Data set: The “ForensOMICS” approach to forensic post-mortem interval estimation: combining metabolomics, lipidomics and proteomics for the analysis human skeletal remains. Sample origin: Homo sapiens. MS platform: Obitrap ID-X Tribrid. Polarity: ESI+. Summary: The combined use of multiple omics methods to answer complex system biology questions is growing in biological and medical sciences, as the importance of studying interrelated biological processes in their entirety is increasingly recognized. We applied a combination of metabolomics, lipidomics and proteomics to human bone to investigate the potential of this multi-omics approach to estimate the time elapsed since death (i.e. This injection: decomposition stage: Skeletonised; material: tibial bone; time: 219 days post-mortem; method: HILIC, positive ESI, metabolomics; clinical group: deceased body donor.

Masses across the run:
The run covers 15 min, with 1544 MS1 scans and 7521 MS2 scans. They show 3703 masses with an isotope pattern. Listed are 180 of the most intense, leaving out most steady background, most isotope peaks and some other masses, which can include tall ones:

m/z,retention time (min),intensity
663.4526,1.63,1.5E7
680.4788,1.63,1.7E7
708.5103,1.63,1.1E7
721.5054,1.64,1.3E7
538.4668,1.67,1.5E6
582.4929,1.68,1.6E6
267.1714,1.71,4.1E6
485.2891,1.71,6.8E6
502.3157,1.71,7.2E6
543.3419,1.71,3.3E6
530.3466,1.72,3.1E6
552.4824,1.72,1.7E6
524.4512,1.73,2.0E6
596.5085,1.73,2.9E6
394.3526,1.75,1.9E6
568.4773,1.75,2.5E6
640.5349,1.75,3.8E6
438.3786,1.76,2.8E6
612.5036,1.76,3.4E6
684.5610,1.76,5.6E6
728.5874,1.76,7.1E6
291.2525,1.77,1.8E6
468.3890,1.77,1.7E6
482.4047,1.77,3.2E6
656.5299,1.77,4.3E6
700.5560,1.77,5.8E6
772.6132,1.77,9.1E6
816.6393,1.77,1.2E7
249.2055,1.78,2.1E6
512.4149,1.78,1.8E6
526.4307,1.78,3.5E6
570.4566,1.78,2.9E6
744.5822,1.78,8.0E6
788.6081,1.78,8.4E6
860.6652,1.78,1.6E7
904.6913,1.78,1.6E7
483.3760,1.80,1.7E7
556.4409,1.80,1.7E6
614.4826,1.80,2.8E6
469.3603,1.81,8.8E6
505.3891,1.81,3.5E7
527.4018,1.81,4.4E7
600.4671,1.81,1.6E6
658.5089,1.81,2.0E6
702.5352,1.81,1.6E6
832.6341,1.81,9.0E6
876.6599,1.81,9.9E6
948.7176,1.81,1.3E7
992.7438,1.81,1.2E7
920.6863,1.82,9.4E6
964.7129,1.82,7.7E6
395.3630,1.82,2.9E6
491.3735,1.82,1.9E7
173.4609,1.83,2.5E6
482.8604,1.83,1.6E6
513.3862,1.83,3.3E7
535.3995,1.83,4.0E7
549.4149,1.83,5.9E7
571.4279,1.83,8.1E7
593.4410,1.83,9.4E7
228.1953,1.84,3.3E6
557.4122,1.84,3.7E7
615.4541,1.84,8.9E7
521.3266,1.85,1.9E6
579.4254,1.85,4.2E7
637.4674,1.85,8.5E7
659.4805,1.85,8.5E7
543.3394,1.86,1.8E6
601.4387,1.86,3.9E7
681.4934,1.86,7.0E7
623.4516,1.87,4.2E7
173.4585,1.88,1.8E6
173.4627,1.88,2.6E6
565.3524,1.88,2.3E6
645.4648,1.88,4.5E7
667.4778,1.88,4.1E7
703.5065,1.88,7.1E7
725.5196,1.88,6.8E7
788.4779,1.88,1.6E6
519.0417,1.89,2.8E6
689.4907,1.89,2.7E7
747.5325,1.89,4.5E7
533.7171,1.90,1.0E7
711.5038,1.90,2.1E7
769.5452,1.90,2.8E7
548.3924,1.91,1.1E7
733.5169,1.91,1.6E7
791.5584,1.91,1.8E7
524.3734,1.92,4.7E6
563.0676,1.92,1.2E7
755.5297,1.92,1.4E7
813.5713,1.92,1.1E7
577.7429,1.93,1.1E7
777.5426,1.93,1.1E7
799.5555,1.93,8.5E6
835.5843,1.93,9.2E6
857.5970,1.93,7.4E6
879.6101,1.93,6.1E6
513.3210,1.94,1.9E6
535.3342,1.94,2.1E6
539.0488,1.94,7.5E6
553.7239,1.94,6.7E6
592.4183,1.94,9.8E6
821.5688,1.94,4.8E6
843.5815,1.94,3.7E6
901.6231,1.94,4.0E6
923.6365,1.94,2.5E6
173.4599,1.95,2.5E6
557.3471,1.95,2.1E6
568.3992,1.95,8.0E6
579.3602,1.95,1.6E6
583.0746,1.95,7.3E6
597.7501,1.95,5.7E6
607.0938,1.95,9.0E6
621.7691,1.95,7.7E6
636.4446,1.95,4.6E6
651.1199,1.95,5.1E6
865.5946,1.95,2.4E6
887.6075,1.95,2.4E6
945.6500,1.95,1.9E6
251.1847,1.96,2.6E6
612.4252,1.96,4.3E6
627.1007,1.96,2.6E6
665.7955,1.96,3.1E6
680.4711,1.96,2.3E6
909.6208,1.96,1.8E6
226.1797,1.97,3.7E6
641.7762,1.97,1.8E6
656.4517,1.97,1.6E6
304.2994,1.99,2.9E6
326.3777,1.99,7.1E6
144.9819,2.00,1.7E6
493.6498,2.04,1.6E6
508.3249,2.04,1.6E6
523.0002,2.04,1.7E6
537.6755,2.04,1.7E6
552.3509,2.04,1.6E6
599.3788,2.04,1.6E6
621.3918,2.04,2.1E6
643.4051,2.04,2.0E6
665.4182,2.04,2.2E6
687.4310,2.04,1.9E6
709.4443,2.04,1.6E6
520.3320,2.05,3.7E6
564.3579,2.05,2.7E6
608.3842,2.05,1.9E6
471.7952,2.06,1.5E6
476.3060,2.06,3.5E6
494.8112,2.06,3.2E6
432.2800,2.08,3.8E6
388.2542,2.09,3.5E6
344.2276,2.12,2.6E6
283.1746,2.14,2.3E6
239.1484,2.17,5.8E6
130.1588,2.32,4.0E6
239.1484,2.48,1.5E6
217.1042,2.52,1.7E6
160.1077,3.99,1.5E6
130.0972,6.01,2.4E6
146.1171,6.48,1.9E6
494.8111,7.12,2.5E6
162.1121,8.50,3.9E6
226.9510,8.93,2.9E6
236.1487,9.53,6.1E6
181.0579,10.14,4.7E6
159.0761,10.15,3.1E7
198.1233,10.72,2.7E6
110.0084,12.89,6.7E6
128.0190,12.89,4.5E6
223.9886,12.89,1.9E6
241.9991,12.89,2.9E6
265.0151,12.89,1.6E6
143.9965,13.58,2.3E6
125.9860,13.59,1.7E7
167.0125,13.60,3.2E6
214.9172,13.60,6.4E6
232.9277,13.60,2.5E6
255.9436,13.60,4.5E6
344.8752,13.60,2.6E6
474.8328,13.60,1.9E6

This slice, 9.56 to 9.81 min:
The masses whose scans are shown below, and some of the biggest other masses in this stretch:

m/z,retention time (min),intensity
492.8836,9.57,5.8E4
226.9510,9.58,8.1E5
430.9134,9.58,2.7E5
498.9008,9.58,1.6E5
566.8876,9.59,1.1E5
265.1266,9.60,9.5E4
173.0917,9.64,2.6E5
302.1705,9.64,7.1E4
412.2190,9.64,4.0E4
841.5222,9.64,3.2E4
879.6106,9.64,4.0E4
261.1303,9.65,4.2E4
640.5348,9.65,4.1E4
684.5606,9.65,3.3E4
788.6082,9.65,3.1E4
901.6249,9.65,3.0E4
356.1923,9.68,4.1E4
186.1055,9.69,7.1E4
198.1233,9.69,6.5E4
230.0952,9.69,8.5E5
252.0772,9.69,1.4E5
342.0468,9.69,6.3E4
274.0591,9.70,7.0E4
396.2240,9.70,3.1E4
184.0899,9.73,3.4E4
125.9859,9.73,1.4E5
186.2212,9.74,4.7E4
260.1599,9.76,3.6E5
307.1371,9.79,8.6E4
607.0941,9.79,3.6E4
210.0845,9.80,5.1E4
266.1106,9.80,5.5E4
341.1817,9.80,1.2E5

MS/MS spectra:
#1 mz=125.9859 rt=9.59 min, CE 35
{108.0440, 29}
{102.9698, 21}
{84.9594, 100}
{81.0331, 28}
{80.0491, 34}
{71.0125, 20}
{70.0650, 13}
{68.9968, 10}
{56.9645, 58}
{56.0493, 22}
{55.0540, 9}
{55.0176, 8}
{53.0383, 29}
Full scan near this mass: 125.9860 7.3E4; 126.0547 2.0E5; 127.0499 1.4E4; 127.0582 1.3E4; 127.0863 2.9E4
Formula: undetermined. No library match. The spectrum may be mixed.

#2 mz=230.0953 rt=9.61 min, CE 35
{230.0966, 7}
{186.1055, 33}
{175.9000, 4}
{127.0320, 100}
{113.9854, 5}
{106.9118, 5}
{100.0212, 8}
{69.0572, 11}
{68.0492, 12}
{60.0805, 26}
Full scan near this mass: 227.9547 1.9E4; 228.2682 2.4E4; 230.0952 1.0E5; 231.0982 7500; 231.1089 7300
[M]+ of Ergothioneine (C9H16N3O2S); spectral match. C[N+](C)(C)C(Cc1c[nH]c(=S)[nH]1)C(=O)O. Class: Organic acids and derivatives > Carboxylic acids and derivatives.

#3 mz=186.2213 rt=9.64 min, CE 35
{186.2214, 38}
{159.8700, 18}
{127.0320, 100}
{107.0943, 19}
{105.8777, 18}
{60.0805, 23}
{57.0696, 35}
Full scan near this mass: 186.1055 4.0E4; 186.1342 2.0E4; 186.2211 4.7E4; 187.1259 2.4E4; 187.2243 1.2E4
Composition C12H28N+; not identified further. The spectrum may be mixed.

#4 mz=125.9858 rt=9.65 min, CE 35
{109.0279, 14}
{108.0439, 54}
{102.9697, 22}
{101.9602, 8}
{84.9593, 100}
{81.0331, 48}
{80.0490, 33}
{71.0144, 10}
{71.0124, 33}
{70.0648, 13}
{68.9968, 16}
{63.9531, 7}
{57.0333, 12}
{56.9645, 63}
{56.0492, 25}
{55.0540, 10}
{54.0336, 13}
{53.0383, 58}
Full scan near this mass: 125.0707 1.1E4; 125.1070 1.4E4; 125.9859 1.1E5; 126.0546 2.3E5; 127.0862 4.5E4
Formula: undetermined. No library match. The spectrum may be mixed.

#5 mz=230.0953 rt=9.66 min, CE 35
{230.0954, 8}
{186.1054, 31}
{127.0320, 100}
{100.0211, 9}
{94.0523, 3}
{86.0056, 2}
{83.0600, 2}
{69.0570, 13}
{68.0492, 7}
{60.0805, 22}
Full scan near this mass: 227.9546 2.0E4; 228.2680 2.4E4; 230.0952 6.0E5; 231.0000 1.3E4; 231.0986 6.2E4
C9H15N3O2S, seen as [M+H]+. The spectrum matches Ergothioneine, C[N+](C)(C)C(Cc1cnc([S-])[nH]1)C(=O)O (MSI level 2). (Organic acids and derivatives > Carboxylic acids and derivatives)

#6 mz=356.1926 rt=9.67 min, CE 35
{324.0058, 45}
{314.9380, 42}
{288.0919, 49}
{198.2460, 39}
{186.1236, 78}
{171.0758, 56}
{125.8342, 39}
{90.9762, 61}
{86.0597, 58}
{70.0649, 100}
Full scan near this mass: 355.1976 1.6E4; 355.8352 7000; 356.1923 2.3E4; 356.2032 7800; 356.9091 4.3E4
Ion formula probably C15H26N5O5+. This scan alone may not settle the call.

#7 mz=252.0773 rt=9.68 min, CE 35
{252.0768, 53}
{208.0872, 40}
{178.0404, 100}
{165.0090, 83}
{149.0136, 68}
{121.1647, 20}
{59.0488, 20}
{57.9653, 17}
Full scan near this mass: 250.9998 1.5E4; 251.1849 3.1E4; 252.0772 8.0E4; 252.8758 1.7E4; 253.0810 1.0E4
Appears at about the same time as scan 5, and together they fit one molecule, C9H15N3O2S, as [M+H]+ there and [M+Na]+ here. Neutral losses: CO2 to 208.0872. Tentatively Ergothioneine, C[N+](C)(C)C(Cc1cnc([S-])[nH]1)C(=O)O (C9H15N3O2S, [M+Na]+). Class: Carboxylic acids and derivatives.
Structure candidates for C9H15N3O2S [M+Na]+, most likely first:
  0.50 Ergothioneine, C[N+](C)(C)C(Cc1cnc([S-])[nH]1)C(=O)O
  0.50 other

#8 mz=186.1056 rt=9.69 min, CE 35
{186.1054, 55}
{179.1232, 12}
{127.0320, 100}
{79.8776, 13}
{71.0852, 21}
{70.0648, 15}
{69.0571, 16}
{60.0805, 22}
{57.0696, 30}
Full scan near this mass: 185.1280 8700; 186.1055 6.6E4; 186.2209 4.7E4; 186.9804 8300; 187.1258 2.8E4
Elutes with scan 2, whose fragments include this mass, so it may be a piece formed before the scan. Without that clue: Composition C8H16N3S+; not identified further. May be an in-source fragment.

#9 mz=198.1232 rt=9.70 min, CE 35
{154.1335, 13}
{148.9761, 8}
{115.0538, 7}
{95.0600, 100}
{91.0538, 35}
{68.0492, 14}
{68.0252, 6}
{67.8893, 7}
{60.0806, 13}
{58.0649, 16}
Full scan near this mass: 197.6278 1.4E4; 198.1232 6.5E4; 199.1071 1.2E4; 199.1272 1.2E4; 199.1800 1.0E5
Composition C9H16N3O2+; not identified further.

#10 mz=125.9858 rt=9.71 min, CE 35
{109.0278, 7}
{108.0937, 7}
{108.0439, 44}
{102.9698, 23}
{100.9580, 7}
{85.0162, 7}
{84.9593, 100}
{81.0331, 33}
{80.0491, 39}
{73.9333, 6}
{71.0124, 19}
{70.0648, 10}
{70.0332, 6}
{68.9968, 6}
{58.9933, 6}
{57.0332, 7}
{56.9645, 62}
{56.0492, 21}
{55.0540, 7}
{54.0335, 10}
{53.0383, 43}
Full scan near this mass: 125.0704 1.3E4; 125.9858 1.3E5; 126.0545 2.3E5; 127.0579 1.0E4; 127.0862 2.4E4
Formula: undetermined. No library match. The spectrum may be mixed.

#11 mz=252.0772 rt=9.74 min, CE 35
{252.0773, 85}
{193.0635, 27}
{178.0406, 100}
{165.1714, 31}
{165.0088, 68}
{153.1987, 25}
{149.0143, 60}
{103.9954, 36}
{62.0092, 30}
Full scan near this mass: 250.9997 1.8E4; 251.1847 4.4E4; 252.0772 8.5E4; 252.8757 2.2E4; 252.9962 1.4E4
Appears at about the same time as scan 5, and together they fit one molecule, C9H15N3O2S, as [M+H]+ there and [M+Na]+ here. Likely Ergothioneine, C[N+](C)(C)C(Cc1cnc([S-])[nH]1)C(=O)O (C9H15N3O2S, [M+Na]+). Class: Carboxylic acids and derivatives. Another ion of the same compound would help confirm this.

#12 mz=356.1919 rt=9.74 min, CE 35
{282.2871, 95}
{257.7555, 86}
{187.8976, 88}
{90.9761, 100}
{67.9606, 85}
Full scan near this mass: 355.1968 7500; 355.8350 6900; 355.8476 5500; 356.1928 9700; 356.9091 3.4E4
Composition C15H26N5O5+; not identified further. This scan alone may not settle the call. Much of the strong signal is not assigned to this ion. The spectrum may be mixed.

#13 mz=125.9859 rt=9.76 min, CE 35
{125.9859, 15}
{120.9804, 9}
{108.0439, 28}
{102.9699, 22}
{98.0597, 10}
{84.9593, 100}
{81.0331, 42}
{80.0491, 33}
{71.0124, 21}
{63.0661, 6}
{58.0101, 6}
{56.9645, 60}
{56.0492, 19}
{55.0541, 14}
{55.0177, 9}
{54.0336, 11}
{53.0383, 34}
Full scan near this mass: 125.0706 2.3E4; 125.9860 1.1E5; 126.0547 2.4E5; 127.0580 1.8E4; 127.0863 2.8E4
Formula: undetermined. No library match. The spectrum may be mixed.

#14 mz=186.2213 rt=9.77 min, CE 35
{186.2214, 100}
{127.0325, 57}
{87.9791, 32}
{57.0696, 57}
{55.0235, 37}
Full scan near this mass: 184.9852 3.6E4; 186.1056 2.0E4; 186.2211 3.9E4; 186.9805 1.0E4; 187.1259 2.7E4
Composition C12H28N+; not identified further.

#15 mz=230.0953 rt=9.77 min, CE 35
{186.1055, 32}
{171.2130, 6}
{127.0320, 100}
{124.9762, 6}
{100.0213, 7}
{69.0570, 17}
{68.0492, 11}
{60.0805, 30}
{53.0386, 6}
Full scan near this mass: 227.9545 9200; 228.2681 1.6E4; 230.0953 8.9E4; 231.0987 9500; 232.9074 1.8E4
Ergothioneine, C9H16N3O2S, [M]+, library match (level 2). SMILES C[N+](C)(C)C(Cc1c[nH]c(=S)[nH]1)C(=O)O. Compound class: Organic acids and derivatives / Carboxylic acids and derivatives.

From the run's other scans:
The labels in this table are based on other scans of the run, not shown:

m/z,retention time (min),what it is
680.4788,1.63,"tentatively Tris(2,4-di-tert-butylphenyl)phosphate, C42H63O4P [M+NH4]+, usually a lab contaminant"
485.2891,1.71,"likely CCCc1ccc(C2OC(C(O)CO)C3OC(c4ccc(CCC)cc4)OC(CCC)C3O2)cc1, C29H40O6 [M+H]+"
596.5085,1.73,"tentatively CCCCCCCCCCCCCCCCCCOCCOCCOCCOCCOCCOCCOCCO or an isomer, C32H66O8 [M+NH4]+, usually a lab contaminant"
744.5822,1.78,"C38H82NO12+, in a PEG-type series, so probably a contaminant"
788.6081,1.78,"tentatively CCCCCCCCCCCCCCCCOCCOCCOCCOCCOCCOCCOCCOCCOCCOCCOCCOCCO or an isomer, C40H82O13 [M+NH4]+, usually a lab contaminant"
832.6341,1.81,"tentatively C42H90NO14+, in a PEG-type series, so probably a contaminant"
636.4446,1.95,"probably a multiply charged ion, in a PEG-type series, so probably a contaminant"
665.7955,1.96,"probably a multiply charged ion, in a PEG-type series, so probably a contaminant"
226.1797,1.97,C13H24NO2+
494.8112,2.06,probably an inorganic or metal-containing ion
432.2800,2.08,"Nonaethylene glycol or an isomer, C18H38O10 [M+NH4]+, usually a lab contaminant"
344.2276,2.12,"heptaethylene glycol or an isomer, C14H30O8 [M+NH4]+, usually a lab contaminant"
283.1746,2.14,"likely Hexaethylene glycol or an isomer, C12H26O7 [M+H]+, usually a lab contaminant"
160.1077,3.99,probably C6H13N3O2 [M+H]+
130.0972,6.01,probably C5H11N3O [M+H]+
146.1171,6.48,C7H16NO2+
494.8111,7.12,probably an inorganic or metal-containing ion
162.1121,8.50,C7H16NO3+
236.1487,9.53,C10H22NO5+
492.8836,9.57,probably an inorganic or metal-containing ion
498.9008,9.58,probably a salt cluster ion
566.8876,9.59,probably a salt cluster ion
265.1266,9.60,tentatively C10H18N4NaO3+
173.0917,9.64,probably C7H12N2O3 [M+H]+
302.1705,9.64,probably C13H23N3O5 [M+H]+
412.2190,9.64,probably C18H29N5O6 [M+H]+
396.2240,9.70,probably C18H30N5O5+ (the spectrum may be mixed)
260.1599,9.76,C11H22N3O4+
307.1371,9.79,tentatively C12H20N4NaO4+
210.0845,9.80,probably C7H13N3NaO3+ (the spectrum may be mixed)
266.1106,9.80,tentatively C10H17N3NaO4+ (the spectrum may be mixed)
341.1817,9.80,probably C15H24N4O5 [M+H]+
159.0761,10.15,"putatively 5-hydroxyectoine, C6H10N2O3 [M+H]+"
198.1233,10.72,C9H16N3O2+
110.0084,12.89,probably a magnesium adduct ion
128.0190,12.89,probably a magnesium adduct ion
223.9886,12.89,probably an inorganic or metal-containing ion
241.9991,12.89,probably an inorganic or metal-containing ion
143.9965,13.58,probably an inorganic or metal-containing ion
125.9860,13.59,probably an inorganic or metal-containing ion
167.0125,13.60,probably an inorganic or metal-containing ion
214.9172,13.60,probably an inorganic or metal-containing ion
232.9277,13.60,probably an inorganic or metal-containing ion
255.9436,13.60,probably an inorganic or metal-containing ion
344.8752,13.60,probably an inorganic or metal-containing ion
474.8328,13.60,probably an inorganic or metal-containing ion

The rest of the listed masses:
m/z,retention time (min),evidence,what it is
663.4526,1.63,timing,"probably [M+H]+ of the molecule that gives 680.4788 (tentatively Tris(2,4-di-tert-butylphenyl)phosphate), usually a lab contaminant"
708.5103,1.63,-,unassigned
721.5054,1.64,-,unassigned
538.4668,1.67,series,"likely an ethoxylated polymer, one of a series 44.026 Da apart in neutral mass"
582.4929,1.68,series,"likely an ethoxylated polymer, one of a series 44.026 Da apart in neutral mass"
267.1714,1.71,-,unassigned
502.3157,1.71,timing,probably [M+NH4]+ of the molecule that gives 485.2891 (C29H40O6)
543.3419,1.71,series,"likely an ethoxylated polymer, one of a series 44.026 Da apart in neutral mass"
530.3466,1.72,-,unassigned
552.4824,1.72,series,"likely an ethoxylated polymer, one of a series 44.026 Da apart in neutral mass"
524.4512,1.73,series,"likely an ethoxylated polymer, one of a series 44.026 Da apart in neutral mass"
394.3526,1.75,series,"likely an ethoxylated polymer, one of a series 44.026 Da apart in neutral mass"
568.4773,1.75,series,"likely an ethoxylated polymer, one of a series 44.026 Da apart in neutral mass"
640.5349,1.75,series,"likely an ethoxylated polymer, one of a series 44.026 Da apart in neutral mass"
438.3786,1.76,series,"likely an ethoxylated polymer, one of a series 44.026 Da apart in neutral mass"
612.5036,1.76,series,"likely an ethoxylated polymer, one of a series 44.026 Da apart in neutral mass"
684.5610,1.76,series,"likely an ethoxylated polymer, one of a series 44.026 Da apart in neutral mass"
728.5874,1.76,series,"likely an ethoxylated polymer, one of a series 44.026 Da apart in neutral mass"
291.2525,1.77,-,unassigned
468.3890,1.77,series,"likely an ethoxylated polymer, one of a series 44.026 Da apart in neutral mass"
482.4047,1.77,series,"likely an ethoxylated polymer, one of a series 44.026 Da apart in neutral mass"
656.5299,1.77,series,"likely an ethoxylated polymer, one of a series 44.026 Da apart in neutral mass"
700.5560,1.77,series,"likely an ethoxylated polymer, one of a series 44.026 Da apart in neutral mass"
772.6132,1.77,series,"likely an ethoxylated polymer, one of a series 44.026 Da apart in neutral mass"
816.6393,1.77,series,"likely an ethoxylated polymer, one of a series 44.026 Da apart in neutral mass"
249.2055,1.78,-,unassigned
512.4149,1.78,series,"likely an ethoxylated polymer, one of a series 44.026 Da apart in neutral mass"
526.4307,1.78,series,"likely an ethoxylated polymer, one of a series 44.026 Da apart in neutral mass"
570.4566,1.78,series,"likely an ethoxylated polymer, one of a series 44.026 Da apart in neutral mass"
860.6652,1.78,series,"likely an ethoxylated polymer, one of a series 44.026 Da apart in neutral mass"
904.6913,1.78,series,"likely an ethoxylated polymer, one of a series 44.026 Da apart in neutral mass"
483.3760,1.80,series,"likely an ethoxylated polymer, one of a series 44.026 Da apart in neutral mass"
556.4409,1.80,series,"likely an ethoxylated polymer, one of a series 44.026 Da apart in neutral mass"
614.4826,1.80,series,"likely an ethoxylated polymer, one of a series 44.026 Da apart in neutral mass"
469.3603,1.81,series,"likely an ethoxylated polymer, one of a series 44.026 Da apart in neutral mass"
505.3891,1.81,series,"likely an ethoxylated polymer, one of a series 44.026 Da apart in neutral mass"
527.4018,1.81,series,"likely an ethoxylated polymer, one of a series 44.026 Da apart in neutral mass"
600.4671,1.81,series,"likely an ethoxylated polymer, one of a series 44.026 Da apart in neutral mass"
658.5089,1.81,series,"likely an ethoxylated polymer, one of a series 44.026 Da apart in neutral mass"
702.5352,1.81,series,"likely an ethoxylated polymer, one of a series 44.026 Da apart in neutral mass"
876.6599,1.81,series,"likely an ethoxylated polymer, one of a series 44.026 Da apart in neutral mass"
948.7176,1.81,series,"likely an ethoxylated polymer, one of a series 44.026 Da apart in neutral mass"
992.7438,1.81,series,"likely an ethoxylated polymer, one of a series 44.026 Da apart in neutral mass"
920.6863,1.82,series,"likely an ethoxylated polymer, one of a series 44.026 Da apart in neutral mass"
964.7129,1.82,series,"likely an ethoxylated polymer, one of a series 44.026 Da apart in neutral mass"
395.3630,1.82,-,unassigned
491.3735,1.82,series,"likely an ethoxylated polymer, one of a series 44.026 Da apart in neutral mass"
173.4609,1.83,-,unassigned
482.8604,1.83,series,"likely an ethoxylated polymer, one of a series 44.026 Da apart in neutral mass"
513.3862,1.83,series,"likely an ethoxylated polymer, one of a series 44.026 Da apart in neutral mass"
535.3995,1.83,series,"likely an ethoxylated polymer, one of a series 44.026 Da apart in neutral mass"
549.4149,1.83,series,"likely an ethoxylated polymer, one of a series 44.026 Da apart in neutral mass"
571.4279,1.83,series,"likely an ethoxylated polymer, one of a series 44.026 Da apart in neutral mass"
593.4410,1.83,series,"likely an ethoxylated polymer, one of a series 44.026 Da apart in neutral mass"
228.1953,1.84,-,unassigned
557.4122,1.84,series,"likely an ethoxylated polymer, one of a series 44.026 Da apart in neutral mass"
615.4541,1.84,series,"likely an ethoxylated polymer, one of a series 44.026 Da apart in neutral mass"
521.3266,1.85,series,"likely an ethoxylated polymer, one of a series 44.026 Da apart in neutral mass"
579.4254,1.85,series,"likely an ethoxylated polymer, one of a series 44.026 Da apart in neutral mass"
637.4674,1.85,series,"likely an ethoxylated polymer, one of a series 44.026 Da apart in neutral mass"
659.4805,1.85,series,"likely an ethoxylated polymer, one of a series 44.026 Da apart in neutral mass"
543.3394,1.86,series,"likely an ethoxylated polymer, one of a series 44.026 Da apart in neutral mass"
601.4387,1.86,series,"likely an ethoxylated polymer, one of a series 44.026 Da apart in neutral mass"
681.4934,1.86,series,"likely an ethoxylated polymer, one of a series 44.026 Da apart in neutral mass"
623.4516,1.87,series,"likely an ethoxylated polymer, one of a series 44.026 Da apart in neutral mass"
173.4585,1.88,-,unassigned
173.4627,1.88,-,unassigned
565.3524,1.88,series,"likely an ethoxylated polymer, one of a series 44.026 Da apart in neutral mass"
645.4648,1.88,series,"likely an ethoxylated polymer, one of a series 44.026 Da apart in neutral mass"
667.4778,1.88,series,"likely an ethoxylated polymer, one of a series 44.026 Da apart in neutral mass"
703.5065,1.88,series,"likely an ethoxylated polymer, one of a series 44.026 Da apart in neutral mass"
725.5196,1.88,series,"likely an ethoxylated polymer, one of a series 44.026 Da apart in neutral mass"
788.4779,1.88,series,"likely an ethoxylated polymer, one of a series 44.026 Da apart in neutral mass"
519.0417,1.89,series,"likely an ethoxylated polymer, one of a series 44.026 Da apart in neutral mass"
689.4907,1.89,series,"likely an ethoxylated polymer, one of a series 44.026 Da apart in neutral mass"
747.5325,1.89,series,"likely an ethoxylated polymer, one of a series 44.026 Da apart in neutral mass"
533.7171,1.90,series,"likely an ethoxylated polymer, one of a series 44.026 Da apart in neutral mass"
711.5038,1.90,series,"likely an ethoxylated polymer, one of a series 44.026 Da apart in neutral mass"
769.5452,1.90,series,"likely an ethoxylated polymer, one of a series 44.026 Da apart in neutral mass"
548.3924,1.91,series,"likely an ethoxylated polymer, one of a series 44.026 Da apart in neutral mass"
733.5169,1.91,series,"likely an ethoxylated polymer, one of a series 44.026 Da apart in neutral mass"
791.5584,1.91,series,"likely an ethoxylated polymer, one of a series 44.026 Da apart in neutral mass"
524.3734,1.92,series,"likely an ethoxylated polymer, one of a series 44.026 Da apart in neutral mass"
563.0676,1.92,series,"likely an ethoxylated polymer, one of a series 44.026 Da apart in neutral mass"
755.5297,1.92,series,"likely an ethoxylated polymer, one of a series 44.026 Da apart in neutral mass"
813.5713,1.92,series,"likely an ethoxylated polymer, one of a series 44.026 Da apart in neutral mass"
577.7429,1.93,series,"likely an ethoxylated polymer, one of a series 44.026 Da apart in neutral mass"
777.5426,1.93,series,"likely an ethoxylated polymer, one of a series 44.026 Da apart in neutral mass"
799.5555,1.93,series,"likely an ethoxylated polymer, one of a series 44.026 Da apart in neutral mass"
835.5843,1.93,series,"likely an ethoxylated polymer, one of a series 44.026 Da apart in neutral mass"
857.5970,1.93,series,"likely an ethoxylated polymer, one of a series 44.026 Da apart in neutral mass"
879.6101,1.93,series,"likely an ethoxylated polymer, one of a series 44.026 Da apart in neutral mass"
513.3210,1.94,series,"likely an ethoxylated polymer, one of a series 44.026 Da apart in neutral mass"
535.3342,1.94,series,"likely an ethoxylated polymer, one of a series 44.026 Da apart in neutral mass"
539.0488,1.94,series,"likely an ethoxylated polymer, one of a series 44.026 Da apart in neutral mass"
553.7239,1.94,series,"likely an ethoxylated polymer, one of a series 44.026 Da apart in neutral mass"
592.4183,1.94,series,"likely an ethoxylated polymer, one of a series 44.026 Da apart in neutral mass"
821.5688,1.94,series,"likely an ethoxylated polymer, one of a series 44.026 Da apart in neutral mass"
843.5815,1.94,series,"likely an ethoxylated polymer, one of a series 44.026 Da apart in neutral mass"
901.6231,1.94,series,"likely an ethoxylated polymer, one of a series 44.026 Da apart in neutral mass"
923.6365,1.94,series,"likely an ethoxylated polymer, one of a series 44.026 Da apart in neutral mass"
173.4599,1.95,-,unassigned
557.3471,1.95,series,"likely an ethoxylated polymer, one of a series 44.026 Da apart in neutral mass"
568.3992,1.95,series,"likely an ethoxylated polymer, one of a series 44.026 Da apart in neutral mass"
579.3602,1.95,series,"likely an ethoxylated polymer, one of a series 44.026 Da apart in neutral mass"
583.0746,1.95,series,"likely an ethoxylated polymer, one of a series 44.026 Da apart in neutral mass"
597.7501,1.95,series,"likely an ethoxylated polymer, one of a series 44.026 Da apart in neutral mass"
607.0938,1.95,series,"likely an ethoxylated polymer, one of a series 44.026 Da apart in neutral mass"
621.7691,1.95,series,"likely an ethoxylated polymer, one of a series 44.026 Da apart in neutral mass"
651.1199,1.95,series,"likely an ethoxylated polymer, one of a series 44.026 Da apart in neutral mass"
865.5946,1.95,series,"likely an ethoxylated polymer, one of a series 44.026 Da apart in neutral mass"
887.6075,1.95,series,"likely an ethoxylated polymer, one of a series 44.026 Da apart in neutral mass"
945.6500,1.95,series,"likely an ethoxylated polymer, one of a series 44.026 Da apart in neutral mass"
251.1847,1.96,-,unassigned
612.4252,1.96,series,"likely an ethoxylated polymer, one of a series 44.026 Da apart in neutral mass"
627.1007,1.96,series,"likely an ethoxylated polymer, one of a series 44.026 Da apart in neutral mass"
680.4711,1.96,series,"likely an ethoxylated polymer, one of a series 44.026 Da apart in neutral mass"
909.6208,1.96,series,"likely an ethoxylated polymer, one of a series 44.026 Da apart in neutral mass"
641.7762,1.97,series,"likely an ethoxylated polymer, one of a series 44.026 Da apart in neutral mass"
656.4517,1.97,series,"likely an ethoxylated polymer, one of a series 44.026 Da apart in neutral mass"
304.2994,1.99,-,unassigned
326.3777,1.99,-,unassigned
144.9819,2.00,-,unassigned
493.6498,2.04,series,"likely an ethoxylated polymer, one of a series 44.026 Da apart in neutral mass"
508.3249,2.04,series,"likely an ethoxylated polymer, one of a series 44.026 Da apart in neutral mass"
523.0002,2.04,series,"likely an ethoxylated polymer, one of a series 44.026 Da apart in neutral mass"
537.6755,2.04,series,"likely an ethoxylated polymer, one of a series 44.026 Da apart in neutral mass"
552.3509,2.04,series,"likely an ethoxylated polymer, one of a series 44.026 Da apart in neutral mass"
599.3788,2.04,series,"likely an ethoxylated polymer, one of a series 44.026 Da apart in neutral mass"
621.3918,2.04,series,"likely an ethoxylated polymer, one of a series 44.026 Da apart in neutral mass"
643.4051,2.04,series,"likely an ethoxylated polymer, one of a series 44.026 Da apart in neutral mass"
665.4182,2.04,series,"likely an ethoxylated polymer, one of a series 44.026 Da apart in neutral mass"
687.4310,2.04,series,"likely an ethoxylated polymer, one of a series 44.026 Da apart in neutral mass"
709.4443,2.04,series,"likely an ethoxylated polymer, one of a series 44.026 Da apart in neutral mass"
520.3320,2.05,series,"likely an ethoxylated polymer, one of a series 44.026 Da apart in neutral mass"
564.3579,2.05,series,"likely an ethoxylated polymer, one of a series 44.026 Da apart in neutral mass"
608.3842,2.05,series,"likely an ethoxylated polymer, one of a series 44.026 Da apart in neutral mass"
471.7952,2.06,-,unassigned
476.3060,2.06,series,"likely an ethoxylated polymer, one of a series 44.026 Da apart in neutral mass"
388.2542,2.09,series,"likely an ethoxylated polymer, one of a series 44.026 Da apart in neutral mass"
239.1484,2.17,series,"likely an ethoxylated polymer, one of a series 44.026 Da apart in neutral mass"
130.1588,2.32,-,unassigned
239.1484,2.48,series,"likely an ethoxylated polymer, one of a series 44.026 Da apart in neutral mass"
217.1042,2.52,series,"likely an ethoxylated polymer, one of a series 44.026 Da apart in neutral mass"
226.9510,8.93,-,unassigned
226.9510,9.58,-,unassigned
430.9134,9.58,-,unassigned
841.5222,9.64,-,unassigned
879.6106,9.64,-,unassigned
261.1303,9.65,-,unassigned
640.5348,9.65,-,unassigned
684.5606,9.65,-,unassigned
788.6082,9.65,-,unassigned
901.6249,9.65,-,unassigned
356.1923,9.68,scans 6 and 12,tentatively C15H26N5O5+
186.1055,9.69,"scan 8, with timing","C8H16N3S+, probably an in-source fragment of the molecule that gives 230.0952 (putatively Ergothioneine)"
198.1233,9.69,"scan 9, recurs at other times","C9H16N3O2+ (perhaps background, or a peak's tail)"
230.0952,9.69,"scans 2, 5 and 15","putatively Ergothioneine, C9H16N3O2S [M]+"
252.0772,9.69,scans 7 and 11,"likely Ergothioneine, C9H15N3O2S [M+Na]+"
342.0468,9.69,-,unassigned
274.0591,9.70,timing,probably [M+2Na-H]+ of the molecule that gives 252.0772 (likely Ergothioneine)
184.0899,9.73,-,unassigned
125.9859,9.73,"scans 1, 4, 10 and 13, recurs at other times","unassigned (perhaps background, or a peak's tail)"
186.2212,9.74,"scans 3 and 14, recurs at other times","probably C12H28N+ (the spectrum may be mixed) (perhaps background, or a peak's tail)"
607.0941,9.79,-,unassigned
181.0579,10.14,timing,probably [M+Na]+ of the molecule that gives 159.0761 (putatively 5-hydroxyectoine)
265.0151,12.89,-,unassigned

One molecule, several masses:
- At 1.63 min, 2 masses probably come from one molecule, tentatively Tris(2,4-di-tert-butylphenyl)phosphate (C42H63O4P), usually a lab contaminant: 680.4788 [M+NH4]+ and 663.4526 [M+H]+.
- At 1.71 min, 2 masses probably come from one molecule, likely CCCc1ccc(C2OC(C(O)CO)C3OC(c4ccc(CCC)cc4)OC(CCC)C3O2)cc1 (C29H40O6): 485.2891 [M+H]+ and 502.3157 [M+NH4]+.
- At 9.69 min, 2 masses probably come from one molecule, putatively Ergothioneine (C9H16N3O2S): 230.0952 [M]+ and 186.1055 fragment.
- At 9.69 min, 2 masses probably come from one molecule, likely Ergothioneine (C9H15N3O2S): 252.0772 [M+Na]+ and 274.0591 [M+2Na-H]+.
- At 10.15 min, 2 masses probably come from one molecule, putatively 5-hydroxyectoine (C6H10N2O3): 159.0761 [M+H]+ and 181.0579 [M+Na]+.